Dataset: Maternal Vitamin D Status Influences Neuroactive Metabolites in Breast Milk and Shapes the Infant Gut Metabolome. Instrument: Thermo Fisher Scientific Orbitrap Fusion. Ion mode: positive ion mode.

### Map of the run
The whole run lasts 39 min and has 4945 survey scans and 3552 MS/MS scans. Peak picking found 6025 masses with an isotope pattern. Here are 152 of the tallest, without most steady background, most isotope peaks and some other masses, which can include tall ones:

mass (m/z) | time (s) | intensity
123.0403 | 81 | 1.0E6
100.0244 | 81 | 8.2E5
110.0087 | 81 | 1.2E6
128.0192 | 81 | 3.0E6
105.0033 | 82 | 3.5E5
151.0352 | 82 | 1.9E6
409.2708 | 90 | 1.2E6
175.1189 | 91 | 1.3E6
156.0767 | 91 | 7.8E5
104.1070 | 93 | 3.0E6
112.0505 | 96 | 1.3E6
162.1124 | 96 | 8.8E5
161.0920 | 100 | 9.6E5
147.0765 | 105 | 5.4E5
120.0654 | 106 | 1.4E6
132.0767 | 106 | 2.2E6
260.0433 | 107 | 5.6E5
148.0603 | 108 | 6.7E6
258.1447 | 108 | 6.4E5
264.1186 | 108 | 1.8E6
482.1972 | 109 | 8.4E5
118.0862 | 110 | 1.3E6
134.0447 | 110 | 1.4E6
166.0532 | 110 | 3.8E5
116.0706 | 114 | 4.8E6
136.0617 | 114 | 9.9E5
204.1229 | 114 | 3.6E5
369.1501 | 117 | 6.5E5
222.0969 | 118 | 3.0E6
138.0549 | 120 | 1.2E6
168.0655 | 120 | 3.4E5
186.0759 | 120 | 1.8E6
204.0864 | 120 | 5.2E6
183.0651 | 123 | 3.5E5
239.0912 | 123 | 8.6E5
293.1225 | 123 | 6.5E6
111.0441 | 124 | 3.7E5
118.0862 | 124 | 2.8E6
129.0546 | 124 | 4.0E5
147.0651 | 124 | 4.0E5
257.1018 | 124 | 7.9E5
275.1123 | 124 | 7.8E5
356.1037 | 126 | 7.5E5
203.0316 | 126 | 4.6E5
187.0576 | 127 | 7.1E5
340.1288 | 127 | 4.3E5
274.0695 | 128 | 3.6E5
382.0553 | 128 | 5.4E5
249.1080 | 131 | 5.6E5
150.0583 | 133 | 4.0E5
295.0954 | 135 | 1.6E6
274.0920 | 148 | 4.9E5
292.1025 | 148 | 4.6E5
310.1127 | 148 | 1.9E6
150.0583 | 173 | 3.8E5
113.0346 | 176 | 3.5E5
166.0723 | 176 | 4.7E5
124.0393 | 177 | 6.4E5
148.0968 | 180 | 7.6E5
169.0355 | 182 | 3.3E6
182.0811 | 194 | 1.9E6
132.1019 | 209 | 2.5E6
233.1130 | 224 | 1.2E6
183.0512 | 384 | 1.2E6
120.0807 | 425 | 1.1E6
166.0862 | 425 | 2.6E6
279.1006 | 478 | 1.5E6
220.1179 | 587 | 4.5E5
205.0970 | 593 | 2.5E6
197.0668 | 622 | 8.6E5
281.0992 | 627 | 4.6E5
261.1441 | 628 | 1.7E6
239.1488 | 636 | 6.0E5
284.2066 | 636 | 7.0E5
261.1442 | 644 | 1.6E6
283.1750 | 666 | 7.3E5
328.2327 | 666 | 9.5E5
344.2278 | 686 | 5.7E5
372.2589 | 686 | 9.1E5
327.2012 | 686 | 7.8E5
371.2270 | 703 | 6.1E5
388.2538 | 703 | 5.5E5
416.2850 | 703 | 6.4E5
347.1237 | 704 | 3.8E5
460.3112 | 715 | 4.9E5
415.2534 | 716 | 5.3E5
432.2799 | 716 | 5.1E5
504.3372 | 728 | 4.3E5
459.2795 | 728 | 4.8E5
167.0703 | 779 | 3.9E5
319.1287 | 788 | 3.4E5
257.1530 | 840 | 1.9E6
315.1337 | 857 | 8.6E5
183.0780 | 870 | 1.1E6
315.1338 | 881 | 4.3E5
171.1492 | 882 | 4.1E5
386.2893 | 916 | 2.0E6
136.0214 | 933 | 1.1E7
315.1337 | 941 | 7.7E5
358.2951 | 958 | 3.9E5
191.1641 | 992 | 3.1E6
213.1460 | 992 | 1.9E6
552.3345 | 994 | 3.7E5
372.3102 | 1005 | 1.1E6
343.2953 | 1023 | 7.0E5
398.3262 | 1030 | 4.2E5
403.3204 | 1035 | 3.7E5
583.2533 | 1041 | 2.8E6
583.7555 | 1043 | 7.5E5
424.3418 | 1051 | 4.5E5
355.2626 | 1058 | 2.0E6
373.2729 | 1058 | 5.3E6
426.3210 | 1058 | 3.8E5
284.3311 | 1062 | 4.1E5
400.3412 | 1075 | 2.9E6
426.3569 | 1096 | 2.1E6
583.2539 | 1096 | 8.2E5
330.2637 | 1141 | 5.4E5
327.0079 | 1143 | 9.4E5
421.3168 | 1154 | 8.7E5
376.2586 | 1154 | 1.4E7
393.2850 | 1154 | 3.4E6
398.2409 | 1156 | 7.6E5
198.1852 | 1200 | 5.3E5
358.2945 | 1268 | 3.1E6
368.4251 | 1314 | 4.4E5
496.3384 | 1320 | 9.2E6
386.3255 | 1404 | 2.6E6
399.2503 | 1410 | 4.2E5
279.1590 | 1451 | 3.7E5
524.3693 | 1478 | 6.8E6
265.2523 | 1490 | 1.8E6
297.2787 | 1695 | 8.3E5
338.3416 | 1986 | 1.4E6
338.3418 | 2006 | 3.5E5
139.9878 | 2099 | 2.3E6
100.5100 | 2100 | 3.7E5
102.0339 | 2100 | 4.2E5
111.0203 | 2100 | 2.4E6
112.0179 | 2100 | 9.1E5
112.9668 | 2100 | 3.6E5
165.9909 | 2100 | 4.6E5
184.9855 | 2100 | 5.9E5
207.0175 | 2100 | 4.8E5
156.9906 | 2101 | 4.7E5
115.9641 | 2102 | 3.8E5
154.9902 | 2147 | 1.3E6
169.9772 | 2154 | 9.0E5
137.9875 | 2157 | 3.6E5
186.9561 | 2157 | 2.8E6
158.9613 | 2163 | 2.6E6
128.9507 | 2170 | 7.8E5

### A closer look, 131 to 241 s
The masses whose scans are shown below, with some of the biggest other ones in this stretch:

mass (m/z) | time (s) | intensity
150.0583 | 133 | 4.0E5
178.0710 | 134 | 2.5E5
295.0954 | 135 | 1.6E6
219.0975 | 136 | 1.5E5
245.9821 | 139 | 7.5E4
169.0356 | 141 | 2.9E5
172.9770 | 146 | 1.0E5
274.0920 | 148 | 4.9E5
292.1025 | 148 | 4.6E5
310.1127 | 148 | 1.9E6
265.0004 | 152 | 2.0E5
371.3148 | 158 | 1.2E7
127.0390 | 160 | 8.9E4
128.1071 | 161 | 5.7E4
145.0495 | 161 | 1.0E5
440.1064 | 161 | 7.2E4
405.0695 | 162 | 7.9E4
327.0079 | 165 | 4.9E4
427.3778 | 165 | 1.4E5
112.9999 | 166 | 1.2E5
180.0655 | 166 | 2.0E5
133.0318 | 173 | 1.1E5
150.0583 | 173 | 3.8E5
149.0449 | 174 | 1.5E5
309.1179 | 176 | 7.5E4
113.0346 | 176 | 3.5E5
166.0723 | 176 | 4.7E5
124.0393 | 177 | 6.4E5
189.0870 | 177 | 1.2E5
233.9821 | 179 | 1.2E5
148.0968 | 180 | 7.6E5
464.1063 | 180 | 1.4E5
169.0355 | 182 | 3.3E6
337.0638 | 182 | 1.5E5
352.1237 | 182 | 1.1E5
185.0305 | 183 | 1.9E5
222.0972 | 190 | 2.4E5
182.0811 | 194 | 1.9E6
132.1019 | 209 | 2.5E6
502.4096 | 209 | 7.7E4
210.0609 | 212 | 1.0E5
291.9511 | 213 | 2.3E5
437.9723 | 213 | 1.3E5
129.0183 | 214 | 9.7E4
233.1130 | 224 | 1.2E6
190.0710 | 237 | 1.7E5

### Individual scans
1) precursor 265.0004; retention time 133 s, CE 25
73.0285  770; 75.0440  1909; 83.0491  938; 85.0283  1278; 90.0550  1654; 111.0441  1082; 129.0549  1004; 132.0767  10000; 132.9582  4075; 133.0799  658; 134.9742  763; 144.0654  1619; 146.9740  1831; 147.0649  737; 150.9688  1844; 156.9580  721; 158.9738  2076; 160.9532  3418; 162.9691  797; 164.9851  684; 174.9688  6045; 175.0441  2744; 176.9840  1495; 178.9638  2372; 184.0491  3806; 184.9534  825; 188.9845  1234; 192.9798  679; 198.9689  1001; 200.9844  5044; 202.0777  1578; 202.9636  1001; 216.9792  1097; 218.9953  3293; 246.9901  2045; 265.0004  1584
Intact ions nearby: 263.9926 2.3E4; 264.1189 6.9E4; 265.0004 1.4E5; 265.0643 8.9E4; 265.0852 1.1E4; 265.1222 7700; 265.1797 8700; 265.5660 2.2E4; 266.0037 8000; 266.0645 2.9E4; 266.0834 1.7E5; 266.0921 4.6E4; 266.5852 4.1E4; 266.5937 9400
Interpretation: Reads as inorganic or metal-containing ion. The spectrum may be mixed.

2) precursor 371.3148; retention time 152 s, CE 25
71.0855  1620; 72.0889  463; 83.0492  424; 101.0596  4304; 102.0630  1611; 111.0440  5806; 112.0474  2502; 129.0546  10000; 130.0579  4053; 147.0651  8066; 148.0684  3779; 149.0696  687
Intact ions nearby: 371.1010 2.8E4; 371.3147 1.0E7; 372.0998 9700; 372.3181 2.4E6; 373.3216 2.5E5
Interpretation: [M+H]+ of C22H42O4. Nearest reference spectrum Di(2-ethylhexyl) adipate, CCCCC(CC)COC(=O)CCCCC(=O)OCC(CC)CCCC; the fit is partial, so an isomer is as likely. (Lipids and lipid-like molecules / Fatty Acyls).
Peak assignments: 71.0855: C5H11+ | 83.0492: C5H7O+ | 101.0596: C5H9O2+ | 111.0440: C6H7O2+ | 129.0546: C6H9O3+ | 147.0651: C6H11O4+

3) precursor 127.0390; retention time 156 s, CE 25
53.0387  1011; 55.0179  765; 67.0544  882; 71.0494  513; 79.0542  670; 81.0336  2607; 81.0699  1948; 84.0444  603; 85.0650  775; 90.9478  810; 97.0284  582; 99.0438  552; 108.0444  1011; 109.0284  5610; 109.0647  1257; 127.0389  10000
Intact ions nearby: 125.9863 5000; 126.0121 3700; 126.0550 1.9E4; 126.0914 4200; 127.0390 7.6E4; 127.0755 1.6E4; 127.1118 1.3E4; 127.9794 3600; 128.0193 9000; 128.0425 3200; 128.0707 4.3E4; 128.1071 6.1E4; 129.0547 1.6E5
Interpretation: Composition C6H7O3+; not identified further.
Peak assignments: 53.0387: C4H5+ | 55.0179: C3H3O+ | 71.0494: C4H7O+ | 81.0336: C5H5O+ | 97.0284: C5H5O2+ | 99.0438: C5H7O2+ | 109.0284: C6H5O2+ | 127.0389: C6H7O3+ precursor

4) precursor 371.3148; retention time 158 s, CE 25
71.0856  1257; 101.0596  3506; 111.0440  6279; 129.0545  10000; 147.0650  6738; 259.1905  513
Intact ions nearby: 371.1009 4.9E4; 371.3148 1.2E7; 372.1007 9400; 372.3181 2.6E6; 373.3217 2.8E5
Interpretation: Di(2-ethylhexyl) adipate, C22H42O4, [M+H]+, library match (level 2). SMILES CCCCC(CC)COC(=O)CCCCC(=O)OCC(CC)CCCC. (Lipids and lipid-like molecules > Fatty Acyls).
Peak assignments: 71.0856: C5H11+ | 101.0596: C5H9O2+ | 111.0440: C6H7O2+ | 129.0545: C6H9O3+ | 147.0650: C6H11O4+ | 259.1905: C14H27O4+

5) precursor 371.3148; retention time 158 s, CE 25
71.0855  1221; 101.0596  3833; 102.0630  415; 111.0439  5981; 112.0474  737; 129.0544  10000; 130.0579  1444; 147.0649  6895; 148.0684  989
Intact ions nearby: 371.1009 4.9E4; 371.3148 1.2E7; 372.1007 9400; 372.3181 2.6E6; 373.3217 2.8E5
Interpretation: Level 2: Di(2-ethylhexyl) adipate | C22H42O4 | [M+H]+ | CCCCC(CC)COC(=O)CCCCC(=O)OCC(CC)CCCC. Compound class: Fatty Acyls.
Peak assignments: 71.0855: C5H11+ | 101.0596: C5H9O2+ | 111.0439: C6H7O2+ | 129.0544: C6H9O3+ | 147.0649: C6H11O4+

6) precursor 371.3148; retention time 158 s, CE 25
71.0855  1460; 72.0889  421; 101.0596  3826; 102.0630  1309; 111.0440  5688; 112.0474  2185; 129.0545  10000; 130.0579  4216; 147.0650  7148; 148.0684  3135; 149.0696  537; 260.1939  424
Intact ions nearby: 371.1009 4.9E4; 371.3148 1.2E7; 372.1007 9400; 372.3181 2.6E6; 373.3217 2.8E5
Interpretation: Level 3: C22H42O4 | [M+H]+ | Di(2-ethylhexyl) adipate or isomer | CCCCC(CC)COC(=O)CCCCC(=O)OCC(CC)CCCC. (Lipids and lipid-like molecules / Fatty Acyls).
Peak assignments: 71.0855: C5H11+ | 101.0596: C5H9O2+ | 111.0440: C6H7O2+ | 129.0545: C6H9O3+ | 147.0650: C6H11O4+

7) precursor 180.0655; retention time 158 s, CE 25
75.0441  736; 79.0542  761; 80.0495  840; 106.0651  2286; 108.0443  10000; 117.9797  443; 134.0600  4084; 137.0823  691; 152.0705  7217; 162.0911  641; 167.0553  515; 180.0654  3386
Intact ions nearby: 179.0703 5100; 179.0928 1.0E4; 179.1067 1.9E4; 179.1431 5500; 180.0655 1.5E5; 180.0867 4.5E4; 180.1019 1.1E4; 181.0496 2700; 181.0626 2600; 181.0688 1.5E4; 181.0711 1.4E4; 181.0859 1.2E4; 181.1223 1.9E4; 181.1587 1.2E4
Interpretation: Composition C9H10NO3+; not identified further.
Chance of each structure: 2-[2-formyl-5-(hydroxymethyl)pyrrol-1-yl]propanoic acid, CC(C(=O)O)n1c(C=O)ccc1CO as [M+H-H2O]+ (in silico) 0.13 | CC1C(=O)OCc2ccc(C=O)n21 as [M+H]+ 0.11 | none of these 0.76
Peak assignments: 75.0441: C3H7O2+ | 79.0542: C6H7+ | 80.0495: C5H6N+ | 106.0651: C7H8N+ | 108.0443: C6H6NO+ | 134.0600: C8H8NO+ | 152.0705: C8H10NO2+ | 180.0654: C9H10NO3+ precursor

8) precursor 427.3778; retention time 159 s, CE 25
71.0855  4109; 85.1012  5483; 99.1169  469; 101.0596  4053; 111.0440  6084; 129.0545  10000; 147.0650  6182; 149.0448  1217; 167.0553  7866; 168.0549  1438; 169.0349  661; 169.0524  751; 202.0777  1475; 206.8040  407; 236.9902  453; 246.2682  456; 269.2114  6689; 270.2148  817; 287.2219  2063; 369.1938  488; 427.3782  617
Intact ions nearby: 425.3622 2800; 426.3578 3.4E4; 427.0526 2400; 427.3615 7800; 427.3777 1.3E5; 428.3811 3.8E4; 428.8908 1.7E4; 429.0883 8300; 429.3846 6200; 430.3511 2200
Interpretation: Ion C26H51O4+, likely [M+H]+ of C26H50O4; structure open. Class: Fatty Acyls.
Chance of each structure for C26H50O4 [M+H]+: bis(8-methylnonyl) hexanedioate, CC(C)CCCCCCCOC(=O)CCCCC(=O)OCCCCCCCC(C)C 0.21 | didecyl hexanedioate, CCCCCCCCCCOC(=O)CCCCC(=O)OCCCCCCCCCC 0.05 | CC(C)CCCC(C)CCOC(=O)CCCCC(=O)OCCC(C)CCCC(C)C (in silico) 0.04 | bis(5-methyl-2-propan-2-ylhexyl) hexanedioate, CC(C)CCC(COC(=O)CCCCC(=O)OCC(CCC(C)C)C(C)C)C(C)C 0.04 | bis(2-ethyloctyl) hexanedioate, CCCCCCC(CC)COC(=O)CCCCC(=O)OCC(CC)CCCCCC 0.04 | none of these 0.62
Peak assignments: 71.0855: C5H11+ | 85.1012: C6H13+ | 99.1169: C7H15+ | 101.0596: C5H9O2+ | 111.0440: C6H7O2+ | 129.0545: C6H9O3+ | 147.0650: C6H11O4+ | 269.2114: C16H29O3+ | 287.2219: C16H31O4+ | 427.3782: C26H51O4+ precursor

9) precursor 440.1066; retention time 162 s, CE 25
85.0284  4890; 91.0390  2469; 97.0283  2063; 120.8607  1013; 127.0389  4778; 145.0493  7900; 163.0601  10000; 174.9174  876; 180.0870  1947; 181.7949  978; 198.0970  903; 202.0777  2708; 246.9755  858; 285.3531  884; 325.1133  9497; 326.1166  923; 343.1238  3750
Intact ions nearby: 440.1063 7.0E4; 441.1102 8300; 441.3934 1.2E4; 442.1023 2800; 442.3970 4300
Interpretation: Ion C12H26NO14S+, likely [M+NH4]+ of C12H22O14S; structure open. Class: Organooxygen compounds.
Peak assignments: 85.0284: C4H5O2+ | 91.0390: C3H7O3+ | 97.0283: C5H5O2+ | 127.0389: C6H7O3+ | 145.0493: C6H9O4+ | 163.0601: C6H11O5+ | 180.0870: C6H14NO5+ | 198.0970: C6H16NO6+ | 246.9755: C4H7O10S+ | 343.1238: C12H23O11+

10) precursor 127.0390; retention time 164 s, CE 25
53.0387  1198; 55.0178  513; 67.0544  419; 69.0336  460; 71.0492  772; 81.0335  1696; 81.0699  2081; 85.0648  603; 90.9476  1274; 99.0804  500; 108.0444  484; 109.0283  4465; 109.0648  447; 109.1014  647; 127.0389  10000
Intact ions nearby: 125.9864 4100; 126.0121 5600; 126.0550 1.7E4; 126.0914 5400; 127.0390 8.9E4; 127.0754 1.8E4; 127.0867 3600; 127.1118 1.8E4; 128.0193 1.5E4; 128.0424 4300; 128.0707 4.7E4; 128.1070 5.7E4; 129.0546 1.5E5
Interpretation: Composition C6H7O3+; not identified further.
Peak assignments: 53.0387: C4H5+ | 55.0178: C3H3O+ | 69.0336: C4H5O+ | 71.0492: C4H7O+ | 81.0335: C5H5O+ | 109.0283: C6H5O2+ | 127.0389: C6H7O3+ precursor

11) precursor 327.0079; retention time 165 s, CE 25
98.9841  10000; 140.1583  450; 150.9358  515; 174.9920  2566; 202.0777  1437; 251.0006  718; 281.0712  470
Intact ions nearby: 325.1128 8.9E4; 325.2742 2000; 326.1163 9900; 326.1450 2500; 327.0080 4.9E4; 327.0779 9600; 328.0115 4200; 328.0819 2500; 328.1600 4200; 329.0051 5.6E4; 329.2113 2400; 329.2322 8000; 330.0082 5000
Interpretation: Best ion formula, uncertain: C9H19Cl3O4P+.
Chance of each structure for C9H18Cl3O4P [M+H]+: Tris(2-chloropropyl) phosphate, CC(Cl)COP(=O)(OCC(C)Cl)OCC(C)Cl 0.22 | Tris(1-chloro-2-propyl)phosphate, CC(CCl)OP(=O)(OC(C)CCl)OC(C)CCl 0.17 | bis(1-chloropropan-2-yl) 2-chloropropyl phosphate, CC(Cl)COP(=O)(OC(C)CCl)OC(C)CCl 0.06 | 1-chloropropan-2-yl bis(2-chloropropyl) phosphate, CC(Cl)COP(=O)(OCC(C)Cl)OC(C)CCl 0.04 | Tris(3-chloropropyl) phosphate, O=P(OCCCCl)(OCCCCl)OCCCCl 0.04 | none of these 0.47

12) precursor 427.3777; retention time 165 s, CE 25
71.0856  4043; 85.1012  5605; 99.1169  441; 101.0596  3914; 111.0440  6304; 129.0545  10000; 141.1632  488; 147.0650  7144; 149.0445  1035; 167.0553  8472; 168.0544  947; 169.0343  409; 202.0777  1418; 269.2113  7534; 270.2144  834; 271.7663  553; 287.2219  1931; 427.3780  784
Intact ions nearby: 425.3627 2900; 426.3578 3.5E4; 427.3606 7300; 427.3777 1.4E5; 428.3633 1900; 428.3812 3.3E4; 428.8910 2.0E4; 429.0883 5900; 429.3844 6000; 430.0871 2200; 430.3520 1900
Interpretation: Ion C26H51O4+, likely [M+H]+ of C26H50O4; structure open. Class: Fatty Acyls.
Chance of each structure for C26H50O4 [M+H]+: bis(8-methylnonyl) hexanedioate, CC(C)CCCCCCCOC(=O)CCCCC(=O)OCCCCCCCC(C)C 0.21 | didecyl hexanedioate, CCCCCCCCCCOC(=O)CCCCC(=O)OCCCCCCCCCC 0.05 | CC(C)CCCC(C)CCOC(=O)CCCCC(=O)OCCC(C)CCCC(C)C (in silico) 0.04 | bis(5-methyl-2-propan-2-ylhexyl) hexanedioate, CC(C)CCC(COC(=O)CCCCC(=O)OCC(CCC(C)C)C(C)C)C(C)C 0.04 | bis(2-ethyloctyl) hexanedioate, CCCCCCC(CC)COC(=O)CCCCC(=O)OCC(CC)CCCCCC 0.04 | none of these 0.62
Peak assignments: 71.0856: C5H11+ | 85.1012: C6H13+ | 99.1169: C7H15+ | 101.0596: C5H9O2+ | 111.0440: C6H7O2+ | 129.0545: C6H9O3+ | 141.1632: C10H21+ | 147.0650: C6H11O4+ | 269.2113: C16H29O3+ | 287.2219: C16H31O4+ | 427.3780: C26H51O4+ precursor

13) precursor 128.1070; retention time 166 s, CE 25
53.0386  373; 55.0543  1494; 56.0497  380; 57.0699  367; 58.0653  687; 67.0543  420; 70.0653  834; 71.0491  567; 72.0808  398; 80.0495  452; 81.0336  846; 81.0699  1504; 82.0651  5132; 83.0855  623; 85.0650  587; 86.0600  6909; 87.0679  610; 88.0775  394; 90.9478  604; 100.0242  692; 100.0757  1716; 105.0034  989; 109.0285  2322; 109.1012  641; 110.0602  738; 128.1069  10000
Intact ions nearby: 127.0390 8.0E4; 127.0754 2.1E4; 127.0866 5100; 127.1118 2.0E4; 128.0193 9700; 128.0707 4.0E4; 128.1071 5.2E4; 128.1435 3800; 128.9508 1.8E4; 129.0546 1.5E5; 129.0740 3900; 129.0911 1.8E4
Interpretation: Composition C7H14NO+; not identified further.
Chance of each structure for C7H13NO [M+H]+: 3-quinuclidinol, OC1CN2CCC1CC2 0.27 | none of these 0.73
Peak assignments: 53.0386: C4H5+ | 55.0543: C4H7+ | 56.0497: C3H6N+ | 57.0699: C4H9+ | 58.0653: C3H8N+ | 67.0543: C5H7+ | 70.0653: C4H8N+ | 71.0491: C4H7O+ | 72.0808: C4H10N+ | 80.0495: C5H6N+ | 81.0699: C6H9+ | 82.0651: C5H8N+ | 83.0855: C6H11+ | 85.0650: C5H9O+ | 86.0600: C4H8NO+ | 100.0757: C5H10NO+ | 128.1069: C7H14NO+ precursor

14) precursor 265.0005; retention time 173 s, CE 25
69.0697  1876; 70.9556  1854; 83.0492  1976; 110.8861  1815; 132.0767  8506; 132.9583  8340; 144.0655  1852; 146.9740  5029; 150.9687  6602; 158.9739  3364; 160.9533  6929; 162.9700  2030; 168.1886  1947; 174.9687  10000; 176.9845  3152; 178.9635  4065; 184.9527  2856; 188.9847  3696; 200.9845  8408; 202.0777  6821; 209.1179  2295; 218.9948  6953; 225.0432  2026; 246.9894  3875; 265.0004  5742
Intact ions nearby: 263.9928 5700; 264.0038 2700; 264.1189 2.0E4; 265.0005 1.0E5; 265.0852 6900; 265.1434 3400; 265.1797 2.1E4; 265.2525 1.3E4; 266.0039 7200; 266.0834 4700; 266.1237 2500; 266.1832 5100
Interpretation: Reads as inorganic or metal-containing ion.

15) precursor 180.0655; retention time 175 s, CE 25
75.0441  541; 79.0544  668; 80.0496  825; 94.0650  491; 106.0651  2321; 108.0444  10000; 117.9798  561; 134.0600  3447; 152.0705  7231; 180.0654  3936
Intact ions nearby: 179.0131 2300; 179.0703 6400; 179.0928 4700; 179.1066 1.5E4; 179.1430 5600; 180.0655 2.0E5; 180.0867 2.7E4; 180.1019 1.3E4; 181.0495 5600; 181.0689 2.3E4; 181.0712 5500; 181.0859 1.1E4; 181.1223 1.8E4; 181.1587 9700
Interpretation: Composition C9H10NO3+; not identified further.
Chance of each structure: 2-[2-formyl-5-(hydroxymethyl)pyrrol-1-yl]propanoic acid, CC(C(=O)O)n1c(C=O)ccc1CO as [M+H-H2O]+ (in silico) 0.17 | CC1C(=O)OCc2ccc(C=O)n21 as [M+H]+ 0.04 | none of these 0.79
Peak assignments: 75.0441: C3H7O2+ | 79.0544: C6H7+ | 80.0496: C5H6N+ | 94.0650: C6H8N+ | 106.0651: C7H8N+ | 108.0444: C6H6NO+ | 134.0600: C8H8NO+ | 152.0705: C8H10NO2+ | 180.0654: C9H10NO3+ precursor

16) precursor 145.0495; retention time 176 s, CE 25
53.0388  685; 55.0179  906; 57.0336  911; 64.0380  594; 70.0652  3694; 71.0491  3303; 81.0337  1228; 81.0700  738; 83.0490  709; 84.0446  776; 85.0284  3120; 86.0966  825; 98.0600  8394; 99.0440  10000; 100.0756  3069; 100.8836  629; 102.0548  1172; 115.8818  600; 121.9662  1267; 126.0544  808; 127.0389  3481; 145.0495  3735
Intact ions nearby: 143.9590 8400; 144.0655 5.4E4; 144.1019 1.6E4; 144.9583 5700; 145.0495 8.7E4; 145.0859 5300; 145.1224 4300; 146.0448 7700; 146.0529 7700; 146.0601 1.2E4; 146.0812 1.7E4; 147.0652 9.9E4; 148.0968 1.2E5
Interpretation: Losses from the precursor: H2O to 127.0389, CH2O2 to 99.0440, C2H4O2 to 85.0284, C2H2O3 to 71.0491. Low-mass fragments fit 127.0389 C6H7O3+, 99.0440 C5H7O2+, 85.0284 C4H5O2+, 84.0446 C4H6NO+, 83.0490 C5H7O+, 81.0337 C5H5O+, 71.0491 C4H7O+, 57.0336 C3H5O+, 55.0179 C3H3O+, 53.0388 C4H5+. No confident formula. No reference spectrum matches.

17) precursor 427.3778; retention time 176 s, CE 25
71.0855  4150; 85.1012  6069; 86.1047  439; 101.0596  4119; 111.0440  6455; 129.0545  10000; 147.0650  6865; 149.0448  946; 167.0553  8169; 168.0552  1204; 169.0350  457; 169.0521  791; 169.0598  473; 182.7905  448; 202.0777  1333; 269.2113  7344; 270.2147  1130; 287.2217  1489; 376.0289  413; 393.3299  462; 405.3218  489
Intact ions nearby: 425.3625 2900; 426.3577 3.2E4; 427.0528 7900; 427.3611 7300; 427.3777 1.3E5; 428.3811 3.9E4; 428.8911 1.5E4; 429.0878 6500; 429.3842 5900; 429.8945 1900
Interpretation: Ion C26H51O4+, likely [M+H]+ of C26H50O4; structure open. Class: Fatty Acyls.
Chance of each structure for C26H50O4 [M+H]+: bis(8-methylnonyl) hexanedioate, CC(C)CCCCCCCOC(=O)CCCCC(=O)OCCCCCCCC(C)C 0.21 | didecyl hexanedioate, CCCCCCCCCCOC(=O)CCCCC(=O)OCCCCCCCCCC 0.05 | CC(C)CCCC(C)CCOC(=O)CCCCC(=O)OCCC(C)CCCC(C)C (in silico) 0.04 | bis(5-methyl-2-propan-2-ylhexyl) hexanedioate, CC(C)CCC(COC(=O)CCCCC(=O)OCC(CCC(C)C)C(C)C)C(C)C 0.04 | bis(2-ethyloctyl) hexanedioate, CCCCCCC(CC)COC(=O)CCCCC(=O)OCC(CC)CCCCCC 0.04 | none of these 0.62
Peak assignments: 71.0855: C5H11+ | 85.1012: C6H13+ | 101.0596: C5H9O2+ | 111.0440: C6H7O2+ | 129.0545: C6H9O3+ | 147.0650: C6H11O4+ | 269.2113: C16H29O3+ | 287.2217: C16H31O4+

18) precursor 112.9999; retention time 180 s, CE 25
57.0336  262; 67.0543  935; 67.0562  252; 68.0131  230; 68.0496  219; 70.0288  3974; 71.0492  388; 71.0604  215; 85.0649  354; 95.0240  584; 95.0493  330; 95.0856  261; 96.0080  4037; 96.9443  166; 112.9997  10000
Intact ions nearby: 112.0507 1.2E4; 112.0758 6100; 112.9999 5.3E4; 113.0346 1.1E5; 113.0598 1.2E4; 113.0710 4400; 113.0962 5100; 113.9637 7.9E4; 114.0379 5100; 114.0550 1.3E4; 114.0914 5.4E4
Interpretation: No confident formula. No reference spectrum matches. The spectrum may be mixed.

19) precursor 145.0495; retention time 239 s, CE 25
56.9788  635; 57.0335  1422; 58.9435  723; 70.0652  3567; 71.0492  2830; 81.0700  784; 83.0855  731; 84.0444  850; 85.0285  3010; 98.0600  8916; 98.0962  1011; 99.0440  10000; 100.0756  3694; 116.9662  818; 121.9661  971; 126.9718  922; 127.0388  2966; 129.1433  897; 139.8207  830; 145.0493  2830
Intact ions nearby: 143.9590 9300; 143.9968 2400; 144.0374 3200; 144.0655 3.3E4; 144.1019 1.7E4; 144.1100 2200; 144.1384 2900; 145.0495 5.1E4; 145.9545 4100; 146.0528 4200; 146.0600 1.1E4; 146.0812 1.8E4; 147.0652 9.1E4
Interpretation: Losses from the precursor: H2O to 127.0388, CH2O2 to 99.0440, C2H4O2 to 85.0285, C2H2O3 to 71.0492. Low-mass fragments fit 127.0388 C6H7O3+, 99.0440 C5H7O2+, 85.0285 C4H5O2+, 84.0444 C4H6NO+, 71.0492 C4H7O+, 57.0335 C3H5O+. No confident formula. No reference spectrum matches.

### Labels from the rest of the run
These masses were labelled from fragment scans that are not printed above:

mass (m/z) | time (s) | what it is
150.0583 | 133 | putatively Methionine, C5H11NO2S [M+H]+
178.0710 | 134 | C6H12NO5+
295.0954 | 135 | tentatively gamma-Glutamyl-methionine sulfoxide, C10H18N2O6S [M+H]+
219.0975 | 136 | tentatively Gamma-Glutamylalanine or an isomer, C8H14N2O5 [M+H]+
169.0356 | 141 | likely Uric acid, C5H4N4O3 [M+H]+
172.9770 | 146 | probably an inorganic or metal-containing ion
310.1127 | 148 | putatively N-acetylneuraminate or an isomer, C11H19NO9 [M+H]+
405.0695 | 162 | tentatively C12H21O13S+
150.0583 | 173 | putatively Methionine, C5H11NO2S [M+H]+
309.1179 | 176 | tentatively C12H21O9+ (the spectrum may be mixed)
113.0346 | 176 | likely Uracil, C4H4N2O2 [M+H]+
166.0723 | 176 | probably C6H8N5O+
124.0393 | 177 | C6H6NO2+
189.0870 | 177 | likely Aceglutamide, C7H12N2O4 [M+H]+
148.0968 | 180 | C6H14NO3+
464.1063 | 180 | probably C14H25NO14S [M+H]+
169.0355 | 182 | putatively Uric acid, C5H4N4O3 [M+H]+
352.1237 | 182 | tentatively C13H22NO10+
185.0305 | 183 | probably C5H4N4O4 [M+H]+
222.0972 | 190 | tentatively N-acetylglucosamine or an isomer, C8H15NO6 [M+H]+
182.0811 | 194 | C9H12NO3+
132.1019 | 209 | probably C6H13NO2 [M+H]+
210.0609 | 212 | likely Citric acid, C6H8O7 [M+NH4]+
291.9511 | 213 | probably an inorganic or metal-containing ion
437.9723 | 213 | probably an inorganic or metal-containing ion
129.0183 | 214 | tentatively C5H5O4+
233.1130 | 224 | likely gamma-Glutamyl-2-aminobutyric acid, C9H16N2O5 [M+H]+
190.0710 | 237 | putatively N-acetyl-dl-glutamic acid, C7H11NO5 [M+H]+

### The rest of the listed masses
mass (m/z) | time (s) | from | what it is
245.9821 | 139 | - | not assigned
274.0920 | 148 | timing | probably [M+H-2H2O]+ of the molecule that gives 310.1127 (putatively N-acetylneuraminate or an isomer)
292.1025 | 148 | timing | probably [M+H-H2O]+ of the molecule that gives 310.1127 (putatively N-acetylneuraminate or an isomer)
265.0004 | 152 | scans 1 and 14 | probably an inorganic or metal-containing ion
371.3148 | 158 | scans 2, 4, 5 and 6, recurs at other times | putatively Di(2-ethylhexyl) adipate, C22H42O4 [M+H]+, usually a lab contaminant (perhaps background, or a peak's tail)
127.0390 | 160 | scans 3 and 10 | C6H7O3+
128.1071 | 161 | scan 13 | C7H14NO+
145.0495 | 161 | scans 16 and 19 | not assigned
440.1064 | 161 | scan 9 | probably C12H22O14S [M+NH4]+
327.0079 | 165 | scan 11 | tentatively C9H19Cl3O4P+
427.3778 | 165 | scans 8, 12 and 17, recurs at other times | probably C26H50O4 [M+H]+ (perhaps background, or a peak's tail)
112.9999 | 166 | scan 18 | not assigned
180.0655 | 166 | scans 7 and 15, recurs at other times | C9H10NO3+ (perhaps background, or a peak's tail)
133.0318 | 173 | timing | probably [M+H-NH3]+ of the molecule that gives 150.0583 (putatively Methionine)
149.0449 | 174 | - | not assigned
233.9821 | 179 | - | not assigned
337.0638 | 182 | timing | probably [2M+H]+ of the molecule that gives 169.0355 (putatively Uric acid)
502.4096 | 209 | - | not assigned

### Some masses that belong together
- At 148 s, 3 masses probably come from one molecule, putatively N-acetylneuraminate or an isomer (C11H19NO9): 310.1127 [M+H]+, 292.1025 [M+H-H2O]+ and 274.0920 [M+H-2H2O]+.
- At 173 s, 2 masses probably come from one molecule, putatively Methionine (C5H11NO2S): 150.0583 [M+H]+ and 133.0318 [M+H-NH3]+.
- At 182 s, 2 masses probably come from one molecule, putatively Uric acid (C5H4N4O3): 169.0355 [M+H]+ and 337.0638 [2M+H]+.